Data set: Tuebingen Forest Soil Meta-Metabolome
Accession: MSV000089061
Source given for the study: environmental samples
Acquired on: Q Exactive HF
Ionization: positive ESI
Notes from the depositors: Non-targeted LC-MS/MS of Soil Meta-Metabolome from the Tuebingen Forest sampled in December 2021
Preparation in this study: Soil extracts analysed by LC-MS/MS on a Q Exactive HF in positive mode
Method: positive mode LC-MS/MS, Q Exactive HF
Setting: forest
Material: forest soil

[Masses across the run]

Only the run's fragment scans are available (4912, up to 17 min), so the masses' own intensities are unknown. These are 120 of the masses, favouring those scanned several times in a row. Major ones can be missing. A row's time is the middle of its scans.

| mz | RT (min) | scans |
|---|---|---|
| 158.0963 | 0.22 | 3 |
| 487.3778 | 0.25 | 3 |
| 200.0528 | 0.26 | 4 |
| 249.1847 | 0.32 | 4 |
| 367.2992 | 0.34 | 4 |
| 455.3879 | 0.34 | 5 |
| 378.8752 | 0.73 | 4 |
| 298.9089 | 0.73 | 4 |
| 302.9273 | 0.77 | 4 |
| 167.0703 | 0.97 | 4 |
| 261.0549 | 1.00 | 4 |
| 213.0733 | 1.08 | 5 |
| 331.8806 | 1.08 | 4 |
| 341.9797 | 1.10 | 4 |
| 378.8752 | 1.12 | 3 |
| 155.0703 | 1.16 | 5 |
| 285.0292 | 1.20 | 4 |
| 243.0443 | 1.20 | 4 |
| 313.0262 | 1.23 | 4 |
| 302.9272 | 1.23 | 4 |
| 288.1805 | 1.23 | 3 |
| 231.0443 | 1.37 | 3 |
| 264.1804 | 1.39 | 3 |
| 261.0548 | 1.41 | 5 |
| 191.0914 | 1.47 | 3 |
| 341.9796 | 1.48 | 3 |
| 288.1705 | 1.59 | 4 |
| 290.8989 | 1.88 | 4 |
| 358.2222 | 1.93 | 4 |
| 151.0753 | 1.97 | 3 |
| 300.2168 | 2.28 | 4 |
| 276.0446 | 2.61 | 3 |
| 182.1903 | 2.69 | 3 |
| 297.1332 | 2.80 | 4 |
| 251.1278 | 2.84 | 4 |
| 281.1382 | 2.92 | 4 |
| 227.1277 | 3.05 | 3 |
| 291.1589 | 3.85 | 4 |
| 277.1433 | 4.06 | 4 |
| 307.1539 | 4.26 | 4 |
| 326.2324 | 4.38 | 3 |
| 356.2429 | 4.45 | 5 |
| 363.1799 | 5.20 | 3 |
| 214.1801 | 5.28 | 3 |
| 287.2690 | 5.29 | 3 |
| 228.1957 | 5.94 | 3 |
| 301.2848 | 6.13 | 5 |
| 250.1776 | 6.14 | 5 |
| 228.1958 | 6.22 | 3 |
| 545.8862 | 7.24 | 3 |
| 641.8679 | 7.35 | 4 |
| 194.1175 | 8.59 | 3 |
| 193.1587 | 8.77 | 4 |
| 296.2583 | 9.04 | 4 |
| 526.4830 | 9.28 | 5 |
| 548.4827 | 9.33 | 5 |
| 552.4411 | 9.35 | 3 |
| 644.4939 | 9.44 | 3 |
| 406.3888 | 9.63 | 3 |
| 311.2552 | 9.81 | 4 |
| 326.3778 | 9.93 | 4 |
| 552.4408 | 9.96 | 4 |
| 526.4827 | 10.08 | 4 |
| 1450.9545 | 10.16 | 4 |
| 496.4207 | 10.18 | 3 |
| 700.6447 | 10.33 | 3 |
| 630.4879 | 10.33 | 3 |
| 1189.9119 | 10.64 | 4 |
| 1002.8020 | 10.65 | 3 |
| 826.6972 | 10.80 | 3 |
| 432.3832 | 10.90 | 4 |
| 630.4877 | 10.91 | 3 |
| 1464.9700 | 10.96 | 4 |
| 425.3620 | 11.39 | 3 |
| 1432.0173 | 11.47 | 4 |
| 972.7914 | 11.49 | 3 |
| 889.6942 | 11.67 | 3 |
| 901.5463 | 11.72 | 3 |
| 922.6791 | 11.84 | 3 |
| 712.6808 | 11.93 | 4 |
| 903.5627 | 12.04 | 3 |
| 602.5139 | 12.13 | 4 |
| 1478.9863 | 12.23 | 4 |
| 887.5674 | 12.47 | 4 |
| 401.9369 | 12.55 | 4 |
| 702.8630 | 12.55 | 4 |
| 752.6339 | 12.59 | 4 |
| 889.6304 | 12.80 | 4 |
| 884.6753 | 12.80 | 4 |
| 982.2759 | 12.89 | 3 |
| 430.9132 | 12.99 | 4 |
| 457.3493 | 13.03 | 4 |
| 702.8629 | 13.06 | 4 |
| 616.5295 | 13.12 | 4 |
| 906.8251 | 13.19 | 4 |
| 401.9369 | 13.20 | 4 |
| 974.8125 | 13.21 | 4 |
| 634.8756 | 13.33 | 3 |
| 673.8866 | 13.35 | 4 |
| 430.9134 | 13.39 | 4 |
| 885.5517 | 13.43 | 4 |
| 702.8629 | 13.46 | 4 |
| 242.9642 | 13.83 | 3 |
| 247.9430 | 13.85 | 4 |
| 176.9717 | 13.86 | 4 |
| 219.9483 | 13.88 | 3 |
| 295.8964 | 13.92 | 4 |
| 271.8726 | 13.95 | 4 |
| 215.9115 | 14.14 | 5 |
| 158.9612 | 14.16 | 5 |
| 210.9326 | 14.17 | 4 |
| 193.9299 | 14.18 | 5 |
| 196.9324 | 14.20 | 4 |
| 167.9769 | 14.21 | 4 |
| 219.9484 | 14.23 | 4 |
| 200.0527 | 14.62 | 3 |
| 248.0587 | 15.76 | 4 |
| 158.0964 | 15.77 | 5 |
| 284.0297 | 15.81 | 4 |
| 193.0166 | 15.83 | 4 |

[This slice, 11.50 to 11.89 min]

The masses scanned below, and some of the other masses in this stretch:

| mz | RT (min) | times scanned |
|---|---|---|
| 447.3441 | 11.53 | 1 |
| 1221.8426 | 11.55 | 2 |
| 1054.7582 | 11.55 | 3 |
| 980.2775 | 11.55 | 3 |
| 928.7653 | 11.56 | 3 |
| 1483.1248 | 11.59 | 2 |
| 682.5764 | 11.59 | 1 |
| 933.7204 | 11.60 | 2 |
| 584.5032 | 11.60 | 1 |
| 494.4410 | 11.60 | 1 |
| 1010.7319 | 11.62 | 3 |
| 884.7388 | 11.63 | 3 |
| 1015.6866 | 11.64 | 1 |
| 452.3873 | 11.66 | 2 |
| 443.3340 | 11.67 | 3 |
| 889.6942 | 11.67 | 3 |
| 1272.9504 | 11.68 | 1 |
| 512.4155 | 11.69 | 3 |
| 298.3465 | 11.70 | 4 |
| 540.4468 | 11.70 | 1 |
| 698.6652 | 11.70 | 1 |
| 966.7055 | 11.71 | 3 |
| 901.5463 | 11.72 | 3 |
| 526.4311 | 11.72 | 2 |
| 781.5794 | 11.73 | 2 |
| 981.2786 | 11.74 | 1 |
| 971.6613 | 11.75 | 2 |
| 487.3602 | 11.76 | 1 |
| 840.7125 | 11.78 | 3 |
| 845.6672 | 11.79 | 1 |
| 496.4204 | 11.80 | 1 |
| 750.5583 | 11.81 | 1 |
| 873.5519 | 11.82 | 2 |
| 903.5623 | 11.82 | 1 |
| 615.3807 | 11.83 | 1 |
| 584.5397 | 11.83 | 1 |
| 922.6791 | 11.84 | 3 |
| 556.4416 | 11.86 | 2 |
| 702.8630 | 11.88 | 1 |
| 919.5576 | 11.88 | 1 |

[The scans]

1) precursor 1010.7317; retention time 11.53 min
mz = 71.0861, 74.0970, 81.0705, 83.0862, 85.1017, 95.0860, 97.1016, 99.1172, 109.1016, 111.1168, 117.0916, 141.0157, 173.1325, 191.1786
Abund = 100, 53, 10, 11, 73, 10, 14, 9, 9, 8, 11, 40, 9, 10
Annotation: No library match. Formula: undetermined. By mass alone: 173.1325 C13H17+, 117.0916 C6H13O2+, 111.1168 C8H15+, 109.1016 C8H13+, 99.1172 C7H15+, 97.1016 C7H13+, 95.0860 C7H11+, 85.1017 C6H13+, 81.0705 C6H9+, 74.0970 C4H12N+, 71.0861 C5H11+.

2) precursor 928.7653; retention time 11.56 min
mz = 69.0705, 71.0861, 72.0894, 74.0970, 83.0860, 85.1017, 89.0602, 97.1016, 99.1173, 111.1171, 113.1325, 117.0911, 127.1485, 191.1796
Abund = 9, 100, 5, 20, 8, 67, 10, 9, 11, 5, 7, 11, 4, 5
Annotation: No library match. Formula: undetermined. By mass alone: 117.0911 C6H13O2+, 113.1325 C8H17+, 111.1171 C8H15+, 99.1173 C7H15+, 97.1016 C7H13+, 89.0602 C4H9O2+, 85.1017 C6H13+, 83.0860 C6H11+, 74.0970 C4H12N+, 71.0861 C5H11+.

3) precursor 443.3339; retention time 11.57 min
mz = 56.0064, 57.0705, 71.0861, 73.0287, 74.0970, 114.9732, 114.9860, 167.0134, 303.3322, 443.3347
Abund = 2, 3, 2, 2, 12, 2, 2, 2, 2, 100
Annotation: Ion formula C23H48NaO6+; adduct and structure open. This ion alone may not settle the call.

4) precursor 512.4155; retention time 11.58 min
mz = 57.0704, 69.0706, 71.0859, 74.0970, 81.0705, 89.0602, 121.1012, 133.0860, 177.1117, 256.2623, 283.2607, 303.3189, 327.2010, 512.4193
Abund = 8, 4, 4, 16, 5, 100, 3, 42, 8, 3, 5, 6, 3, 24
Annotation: Tentatively Dodecylheptaglycol, CCCCCCCCCCCCOCCOCCOCCOCCOCCOCCOCCO or a related isomer (C26H54O8, [M+NH4]+).
Fragment ions: 512.4193 C26H58NO8+ precursor | 177.1117 C8H17O4+ | 89.0602 C4H9O2+ | 81.0705 C6H9+ | 71.0859 C5H11+ | 57.0704 C4H9+

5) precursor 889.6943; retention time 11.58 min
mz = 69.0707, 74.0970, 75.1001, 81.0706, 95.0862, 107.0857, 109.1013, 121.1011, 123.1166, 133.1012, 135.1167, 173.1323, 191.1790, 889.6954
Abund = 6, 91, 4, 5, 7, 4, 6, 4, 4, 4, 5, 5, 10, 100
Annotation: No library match. Formula: undetermined. By mass alone: 173.1323 C13H17+, 135.1167 C10H15+, 109.1013 C8H13+, 95.0862 C7H11+, 74.0970 C4H12N+.

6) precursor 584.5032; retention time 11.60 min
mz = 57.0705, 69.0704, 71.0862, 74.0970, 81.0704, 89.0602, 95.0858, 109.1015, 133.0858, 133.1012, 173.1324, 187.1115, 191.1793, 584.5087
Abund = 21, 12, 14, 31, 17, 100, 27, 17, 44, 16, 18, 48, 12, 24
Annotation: Ion formula C38H66NO3+; adduct and structure open. This ion alone may not settle the call.
Fragment ions: 584.5087 C38H66NO3+ precursor | 191.1793 C14H23+ | 187.1115 C13H15O+ | 173.1324 C13H17+ | 109.1015 C8H13+ | 95.0858 C7H11+ | 81.0704 C6H9+ | 74.0970 C4H12N+ | 71.0862 C5H11+ | 69.0704 C5H9+ | 57.0705 C4H9+

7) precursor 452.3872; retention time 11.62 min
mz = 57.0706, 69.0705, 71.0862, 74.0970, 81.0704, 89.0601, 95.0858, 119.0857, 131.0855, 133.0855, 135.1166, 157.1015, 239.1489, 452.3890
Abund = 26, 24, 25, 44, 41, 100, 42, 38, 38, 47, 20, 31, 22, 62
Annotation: Best ion formula, uncertain: C31H50NO+. This ion alone may not settle the call.
Fragment ions: 452.3890 C31H50NO+ precursor | 157.1015 C12H13+ | 135.1166 C10H15+ | 131.0855 C10H11+ | 119.0857 C9H11+ | 95.0858 C7H11+ | 81.0704 C6H9+ | 74.0970 C4H12N+ | 71.0862 C5H11+ | 69.0705 C5H9+ | 57.0706 C4H9+

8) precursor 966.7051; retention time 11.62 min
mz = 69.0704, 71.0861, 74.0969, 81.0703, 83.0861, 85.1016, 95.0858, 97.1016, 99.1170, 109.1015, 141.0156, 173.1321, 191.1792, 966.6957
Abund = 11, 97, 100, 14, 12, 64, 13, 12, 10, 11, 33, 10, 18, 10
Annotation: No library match. Formula: undetermined. By mass alone: 109.1015 C8H13+, 99.1170 C7H15+, 97.1016 C7H13+, 95.0858 C7H11+, 85.1016 C6H13+, 83.0861 C6H11+, 81.0703 C6H9+, 74.0969 C4H12N+, 71.0861 C5H11+, 69.0704 C5H9+.

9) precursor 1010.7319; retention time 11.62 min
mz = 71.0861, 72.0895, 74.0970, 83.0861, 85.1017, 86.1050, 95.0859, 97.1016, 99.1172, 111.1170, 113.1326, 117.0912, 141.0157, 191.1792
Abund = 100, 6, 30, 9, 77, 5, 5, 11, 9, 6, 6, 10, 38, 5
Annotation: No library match. Formula: undetermined. By mass alone: 117.0912 C6H13O2+, 113.1326 C8H17+, 111.1170 C8H15+, 99.1172 C7H15+, 97.1016 C7H13+, 95.0859 C7H11+, 85.1017 C6H13+, 83.0861 C6H11+, 74.0970 C4H12N+, 71.0861 C5H11+.

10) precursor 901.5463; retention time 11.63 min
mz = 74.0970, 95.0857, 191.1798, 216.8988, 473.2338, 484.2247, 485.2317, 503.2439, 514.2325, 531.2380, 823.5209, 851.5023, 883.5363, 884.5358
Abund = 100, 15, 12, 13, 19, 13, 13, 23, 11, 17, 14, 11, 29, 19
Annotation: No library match. Formula: undetermined. By mass alone: 95.0857 C7H11+, 74.0970 C4H12N+.

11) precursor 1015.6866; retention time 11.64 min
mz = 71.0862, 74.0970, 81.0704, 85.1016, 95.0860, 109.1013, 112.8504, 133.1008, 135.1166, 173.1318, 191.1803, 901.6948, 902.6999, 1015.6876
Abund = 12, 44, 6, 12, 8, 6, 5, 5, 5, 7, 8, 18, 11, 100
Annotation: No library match. Formula: undetermined. By mass alone: 109.1013 C8H13+, 95.0860 C7H11+, 85.1016 C6H13+, 81.0704 C6H9+, 74.0970 C4H12N+.

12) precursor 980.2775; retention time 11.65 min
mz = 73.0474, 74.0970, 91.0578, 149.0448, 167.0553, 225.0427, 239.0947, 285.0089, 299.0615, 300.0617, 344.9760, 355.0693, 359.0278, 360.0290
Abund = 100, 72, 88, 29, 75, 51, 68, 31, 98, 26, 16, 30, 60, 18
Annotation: Reads as siloxane background ion.

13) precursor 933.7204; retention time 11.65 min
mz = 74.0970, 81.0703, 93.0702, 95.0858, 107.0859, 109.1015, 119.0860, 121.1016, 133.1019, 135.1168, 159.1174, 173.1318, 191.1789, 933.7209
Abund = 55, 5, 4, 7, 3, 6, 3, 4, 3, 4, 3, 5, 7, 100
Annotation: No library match. Formula: undetermined. By mass alone: 159.1174 C12H15+, 135.1168 C10H15+, 119.0860 C9H11+, 109.1015 C8H13+, 107.0859 C8H11+, 95.0858 C7H11+, 93.0702 C7H9+, 81.0703 C6H9+, 74.0970 C4H12N+.

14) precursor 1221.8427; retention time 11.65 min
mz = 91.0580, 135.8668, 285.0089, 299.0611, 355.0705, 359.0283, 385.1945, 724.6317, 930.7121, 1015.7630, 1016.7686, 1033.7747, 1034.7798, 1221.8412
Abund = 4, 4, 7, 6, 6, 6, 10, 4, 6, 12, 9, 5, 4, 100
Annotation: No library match. Formula: undetermined.

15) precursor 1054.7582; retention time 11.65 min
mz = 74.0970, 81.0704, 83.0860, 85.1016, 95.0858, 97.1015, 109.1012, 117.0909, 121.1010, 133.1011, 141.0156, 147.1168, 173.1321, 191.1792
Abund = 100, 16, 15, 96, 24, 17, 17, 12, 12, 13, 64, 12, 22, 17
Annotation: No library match. Formula: undetermined. By mass alone: 147.1168 C11H15+, 117.0909 C6H13O2+, 109.1012 C8H13+, 97.1015 C7H13+, 95.0858 C7H11+, 85.1016 C6H13+, 83.0860 C6H11+, 81.0704 C6H9+, 74.0970 C4H12N+.

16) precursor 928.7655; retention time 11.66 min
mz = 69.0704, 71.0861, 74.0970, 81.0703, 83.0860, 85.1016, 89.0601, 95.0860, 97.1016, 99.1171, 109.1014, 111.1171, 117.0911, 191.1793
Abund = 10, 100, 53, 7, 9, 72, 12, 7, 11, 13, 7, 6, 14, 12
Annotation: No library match. Formula: undetermined. By mass alone: 117.0911 C6H13O2+, 111.1171 C8H15+, 109.1014 C8H13+, 99.1171 C7H15+, 97.1016 C7H13+, 95.0860 C7H11+, 89.0601 C4H9O2+, 85.1016 C6H13+, 83.0860 C6H11+, 81.0703 C6H9+, 74.0970 C4H12N+, 71.0861 C5H11+, 69.0704 C5H9+.

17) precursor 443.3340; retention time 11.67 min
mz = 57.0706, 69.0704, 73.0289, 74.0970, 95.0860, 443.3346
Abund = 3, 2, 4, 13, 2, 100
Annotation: Ion formula C23H48NaO6+; adduct and structure open. This ion alone may not settle the call.

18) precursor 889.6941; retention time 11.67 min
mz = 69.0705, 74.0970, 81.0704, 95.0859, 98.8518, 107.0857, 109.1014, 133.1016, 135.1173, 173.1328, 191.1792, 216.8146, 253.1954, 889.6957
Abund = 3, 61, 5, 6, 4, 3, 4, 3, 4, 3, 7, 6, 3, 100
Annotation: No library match. Formula: undetermined. By mass alone: 135.1173 C10H15+, 109.1014 C8H13+, 95.0859 C7H11+, 81.0704 C6H9+, 74.0970 C4H12N+.

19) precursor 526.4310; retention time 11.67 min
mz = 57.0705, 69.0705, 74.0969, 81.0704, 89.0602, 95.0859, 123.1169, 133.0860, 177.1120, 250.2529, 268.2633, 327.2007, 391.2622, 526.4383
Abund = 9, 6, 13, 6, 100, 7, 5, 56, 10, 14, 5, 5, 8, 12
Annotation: Best ion formula, uncertain: C27H60NO8+.
Possible structures for C27H56O8 [M+NH4]+ (probability): CCCCCCCCCCCCCOCCOCCOCCOCCOCCOCCOCCO (24%) | CC(C)CCCCCCCCCCOCCOCCOCCOCCOCCOCCOCCO (3%) | CCCCCCCCCCCC(C)OCCOCCOCCOCCOCCOCCOCCO (in silico) (3%) | not listed (70%)
Fragment ions: 526.4383 C27H60NO8+ precursor | 268.2633 C17H34NO+ | 250.2529 C17H32N+ | 123.1169 C9H15+ | 95.0859 C7H11+ | 81.0704 C6H9+ | 69.0705 C5H9+ | 57.0705 C4H9+

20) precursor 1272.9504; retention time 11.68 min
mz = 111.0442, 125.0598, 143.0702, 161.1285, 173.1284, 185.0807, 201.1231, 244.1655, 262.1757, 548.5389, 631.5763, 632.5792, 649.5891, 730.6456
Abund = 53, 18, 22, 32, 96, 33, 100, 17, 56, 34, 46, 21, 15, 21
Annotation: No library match. Formula: undetermined. By mass alone: 173.1284 C8H17N2O2+, 161.1285 C7H17N2O2+, 143.0702 C7H11O3+, 125.0598 C7H9O2+, 111.0442 C6H7O2+.

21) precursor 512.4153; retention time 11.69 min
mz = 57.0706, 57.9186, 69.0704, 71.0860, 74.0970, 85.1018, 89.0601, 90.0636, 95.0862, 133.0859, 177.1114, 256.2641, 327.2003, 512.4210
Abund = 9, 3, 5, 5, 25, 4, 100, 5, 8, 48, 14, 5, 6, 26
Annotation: Best ion formula, uncertain: C26H58NO8+. Class: Organooxygen compounds.
Fragment ions: 512.4210 C26H58NO8+ precursor | 256.2641 C16H34NO+ | 95.0862 C7H11+ | 89.0601 C4H9O2+ | 71.0860 C5H11+ | 69.0704 C5H9+ | 57.0706 C4H9+

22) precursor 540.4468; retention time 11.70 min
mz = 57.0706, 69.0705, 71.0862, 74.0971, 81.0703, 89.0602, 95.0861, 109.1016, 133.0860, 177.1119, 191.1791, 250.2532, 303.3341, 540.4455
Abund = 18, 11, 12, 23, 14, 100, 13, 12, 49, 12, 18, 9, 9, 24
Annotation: Best ion formula, uncertain: C28H62NO8+.
Fragment ions: 540.4455 C28H62NO8+ precursor | 250.2532 C17H32N+ | 191.1791 C14H23+ | 109.1016 C8H13+ | 95.0861 C7H11+ | 81.0703 C6H9+ | 71.0862 C5H11+ | 69.0705 C5H9+ | 57.0706 C4H9+

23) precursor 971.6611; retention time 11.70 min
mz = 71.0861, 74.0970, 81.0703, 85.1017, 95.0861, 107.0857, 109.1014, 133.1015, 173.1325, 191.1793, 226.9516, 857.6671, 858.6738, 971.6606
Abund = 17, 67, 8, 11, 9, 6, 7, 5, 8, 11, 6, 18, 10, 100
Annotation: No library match. Formula: undetermined. By mass alone: 173.1325 C13H17+, 109.1014 C8H13+, 107.0857 C8H11+, 95.0861 C7H11+, 85.1017 C6H13+, 81.0703 C6H9+, 74.0970 C4H12N+, 71.0861 C5H11+.

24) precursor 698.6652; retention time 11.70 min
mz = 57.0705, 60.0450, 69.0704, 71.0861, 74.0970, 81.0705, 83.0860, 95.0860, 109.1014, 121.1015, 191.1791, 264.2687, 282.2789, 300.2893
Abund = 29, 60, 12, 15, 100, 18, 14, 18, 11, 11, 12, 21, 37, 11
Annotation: C43H88NO5+; most likely C43H87NO5 as [M+H]+. No structure assigned.
Fragment ions: 282.2789 C18H36NO+ | 264.2687 C18H34N+ | 191.1791 C14H23+ | 109.1014 C8H13+ | 95.0860 C7H11+ | 83.0860 C6H11+ | 81.0705 C6H9+ | 74.0970 C4H12N+ | 71.0861 C5H11+ | 69.0704 C5H9+ | 60.0450 C2H6NO+ | 57.0705 C4H9+

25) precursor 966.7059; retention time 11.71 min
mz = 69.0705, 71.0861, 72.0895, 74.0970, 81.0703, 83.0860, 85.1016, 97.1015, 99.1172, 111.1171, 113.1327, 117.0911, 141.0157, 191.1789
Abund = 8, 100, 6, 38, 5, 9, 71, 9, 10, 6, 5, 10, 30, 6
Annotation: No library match. Formula: undetermined. By mass alone: 117.0911 C6H13O2+, 113.1327 C8H17+, 111.1171 C8H15+, 99.1172 C7H15+, 97.1015 C7H13+, 85.1016 C6H13+, 83.0860 C6H11+, 81.0703 C6H9+, 74.0970 C4H12N+, 71.0861 C5H11+.

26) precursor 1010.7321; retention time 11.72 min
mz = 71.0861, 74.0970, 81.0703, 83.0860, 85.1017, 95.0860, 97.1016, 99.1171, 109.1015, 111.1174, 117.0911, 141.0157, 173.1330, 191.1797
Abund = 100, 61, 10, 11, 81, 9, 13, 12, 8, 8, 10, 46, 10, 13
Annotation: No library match. Formula: undetermined. By mass alone: 173.1330 C13H17+, 117.0911 C6H13O2+, 111.1174 C8H15+, 109.1015 C8H13+, 99.1171 C7H15+, 97.1016 C7H13+, 95.0860 C7H11+, 85.1017 C6H13+, 83.0860 C6H11+, 81.0703 C6H9+, 74.0970 C4H12N+, 71.0861 C5H11+.

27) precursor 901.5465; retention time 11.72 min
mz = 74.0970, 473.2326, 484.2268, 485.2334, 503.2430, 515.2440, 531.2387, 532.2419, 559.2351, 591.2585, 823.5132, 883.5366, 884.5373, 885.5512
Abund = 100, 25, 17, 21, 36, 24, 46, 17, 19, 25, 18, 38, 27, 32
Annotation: Best ion formula, uncertain: C55H73N4O7+. This spectrum alone may not be enough to confirm it.
Possible structures for C55H72N4O7 [M+H]+ (probability): C=Cc1c(C)c2cc3nc(c4c5[nH]c(cc6nc(cc1[nH]2)C(C=O)=C6CC)c(C)c5C(=O)C4(O)C(=O)OC)C(CCC(=O)OCC=C(C)CCCC(C)CCCC(C)CCCC(C)C)C3C (27%) | not listed (73%)
Fragment ions: 883.5366 C55H71N4O6+ loss of H2O | 823.5132 C50H69N3O7+• | 559.2351 C34H31N4O4+ | 503.2430 C31H35O6+ | 473.2326 C30H33O5+ | 74.0970 C4H12N+

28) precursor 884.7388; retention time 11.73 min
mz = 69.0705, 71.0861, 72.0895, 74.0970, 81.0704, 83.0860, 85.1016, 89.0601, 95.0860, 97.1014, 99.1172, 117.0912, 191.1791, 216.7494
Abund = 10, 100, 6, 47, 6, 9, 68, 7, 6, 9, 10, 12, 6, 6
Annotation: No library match. Formula: undetermined. By mass alone: 117.0912 C6H13O2+, 99.1172 C7H15+, 97.1014 C7H13+, 95.0860 C7H11+, 89.0601 C4H9O2+, 85.1016 C6H13+, 83.0860 C6H11+, 81.0704 C6H9+, 74.0970 C4H12N+, 71.0861 C5H11+, 69.0705 C5H9+.

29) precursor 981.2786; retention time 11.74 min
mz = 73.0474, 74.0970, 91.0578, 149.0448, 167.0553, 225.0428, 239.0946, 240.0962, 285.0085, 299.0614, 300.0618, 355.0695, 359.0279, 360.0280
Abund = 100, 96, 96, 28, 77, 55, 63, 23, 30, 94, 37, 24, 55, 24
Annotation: Reads as siloxane background ion.

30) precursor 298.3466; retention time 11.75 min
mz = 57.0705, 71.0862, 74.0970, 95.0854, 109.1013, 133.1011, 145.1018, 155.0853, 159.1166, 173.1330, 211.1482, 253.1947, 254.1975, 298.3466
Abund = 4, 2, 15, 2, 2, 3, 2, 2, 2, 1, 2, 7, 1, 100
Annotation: Ion formula C20H44N+; adduct and structure open.

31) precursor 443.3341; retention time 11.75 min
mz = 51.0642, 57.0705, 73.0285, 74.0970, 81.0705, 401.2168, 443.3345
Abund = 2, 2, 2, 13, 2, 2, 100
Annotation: Ion formula C23H48NaO6+; adduct and structure open. This ion alone may not settle the call.

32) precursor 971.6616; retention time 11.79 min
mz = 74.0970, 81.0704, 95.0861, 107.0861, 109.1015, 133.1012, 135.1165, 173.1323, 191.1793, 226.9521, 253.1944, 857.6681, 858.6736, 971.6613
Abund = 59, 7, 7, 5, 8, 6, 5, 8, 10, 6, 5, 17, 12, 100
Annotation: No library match. Formula: undetermined. By mass alone: 173.1323 C13H17+, 109.1015 C8H13+, 107.0861 C8H11+, 95.0861 C7H11+, 81.0704 C6H9+, 74.0970 C4H12N+.

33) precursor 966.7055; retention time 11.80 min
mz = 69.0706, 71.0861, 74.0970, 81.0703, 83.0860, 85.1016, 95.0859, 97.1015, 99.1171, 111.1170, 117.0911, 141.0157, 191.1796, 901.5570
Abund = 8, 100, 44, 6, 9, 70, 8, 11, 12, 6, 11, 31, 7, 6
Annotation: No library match. Formula: undetermined. By mass alone: 117.0911 C6H13O2+, 111.1170 C8H15+, 99.1171 C7H15+, 97.1015 C7H13+, 95.0859 C7H11+, 85.1016 C6H13+, 83.0860 C6H11+, 81.0703 C6H9+, 74.0970 C4H12N+, 71.0861 C5H11+.

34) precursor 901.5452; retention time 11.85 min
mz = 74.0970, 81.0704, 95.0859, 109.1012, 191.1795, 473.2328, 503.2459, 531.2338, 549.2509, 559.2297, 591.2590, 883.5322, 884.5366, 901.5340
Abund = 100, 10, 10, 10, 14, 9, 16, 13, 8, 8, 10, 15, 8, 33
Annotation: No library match. Formula: undetermined. By mass alone: 109.1012 C8H13+, 95.0859 C7H11+, 81.0704 C6H9+, 74.0970 C4H12N+.

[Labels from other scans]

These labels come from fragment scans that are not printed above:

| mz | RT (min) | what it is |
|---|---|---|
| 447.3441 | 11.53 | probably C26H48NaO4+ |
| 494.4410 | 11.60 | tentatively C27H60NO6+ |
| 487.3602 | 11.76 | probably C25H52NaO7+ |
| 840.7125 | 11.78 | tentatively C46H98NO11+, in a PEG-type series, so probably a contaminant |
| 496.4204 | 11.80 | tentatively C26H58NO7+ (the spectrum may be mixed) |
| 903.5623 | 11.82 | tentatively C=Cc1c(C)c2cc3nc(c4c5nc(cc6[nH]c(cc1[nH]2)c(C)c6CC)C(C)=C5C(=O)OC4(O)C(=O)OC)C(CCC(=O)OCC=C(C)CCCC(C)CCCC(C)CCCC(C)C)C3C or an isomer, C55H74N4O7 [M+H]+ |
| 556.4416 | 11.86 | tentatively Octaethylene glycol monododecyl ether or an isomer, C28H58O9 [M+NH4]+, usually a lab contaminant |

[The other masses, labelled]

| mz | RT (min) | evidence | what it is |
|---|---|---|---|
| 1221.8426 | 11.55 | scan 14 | not assigned |
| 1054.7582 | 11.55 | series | likely a PEG-type polymer or detergent, one of a series 44.026 Da apart in neutral mass |
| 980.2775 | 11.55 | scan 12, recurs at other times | probably a siloxane background ion (perhaps background, or a peak's tail) |
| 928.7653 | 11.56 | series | likely a PEG-type polymer or detergent, one of a series 44.026 Da apart in neutral mass |
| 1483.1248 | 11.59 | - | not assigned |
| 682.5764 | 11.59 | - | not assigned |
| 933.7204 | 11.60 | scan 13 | not assigned |
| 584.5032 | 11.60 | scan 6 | probably C38H66NO3+ |
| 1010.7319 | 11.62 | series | likely a PEG-type polymer or detergent, one of a series 44.026 Da apart in neutral mass |
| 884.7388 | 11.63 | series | likely a PEG-type polymer or detergent, one of a series 44.026 Da apart in neutral mass |
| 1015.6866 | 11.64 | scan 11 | not assigned |
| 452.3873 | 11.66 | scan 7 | tentatively C31H50NO+ |
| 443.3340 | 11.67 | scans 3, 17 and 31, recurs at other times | probably C23H48NaO6+ (perhaps background, or a peak's tail) |
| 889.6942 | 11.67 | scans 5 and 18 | not assigned |
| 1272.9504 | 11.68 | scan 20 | not assigned |
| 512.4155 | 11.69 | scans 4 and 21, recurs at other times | tentatively Dodecylheptaglycol or an isomer, C26H54O8 [M+NH4]+, usually a lab contaminant (perhaps background, or a peak's tail) |
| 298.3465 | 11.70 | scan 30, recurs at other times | probably C20H44N+ (perhaps background, or a peak's tail) |
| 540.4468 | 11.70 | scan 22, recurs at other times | tentatively C28H62NO8+ (perhaps background, or a peak's tail) |
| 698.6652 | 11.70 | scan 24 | probably C43H87NO5 [M+H]+ |
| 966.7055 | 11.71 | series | likely a PEG-type polymer or detergent, one of a series 44.026 Da apart in neutral mass |
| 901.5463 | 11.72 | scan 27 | tentatively C55H73N4O7+ |
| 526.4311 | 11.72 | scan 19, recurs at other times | tentatively C27H60NO8+ (perhaps background, or a peak's tail) |
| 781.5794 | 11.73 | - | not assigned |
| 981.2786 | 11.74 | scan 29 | probably a siloxane background ion |
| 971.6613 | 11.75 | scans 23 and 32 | not assigned |
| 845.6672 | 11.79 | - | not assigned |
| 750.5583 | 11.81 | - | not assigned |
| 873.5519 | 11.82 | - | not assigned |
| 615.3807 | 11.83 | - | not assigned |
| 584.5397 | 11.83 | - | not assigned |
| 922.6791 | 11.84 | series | likely a PEG-type polymer or detergent, one of a series 44.026 Da apart in neutral mass |
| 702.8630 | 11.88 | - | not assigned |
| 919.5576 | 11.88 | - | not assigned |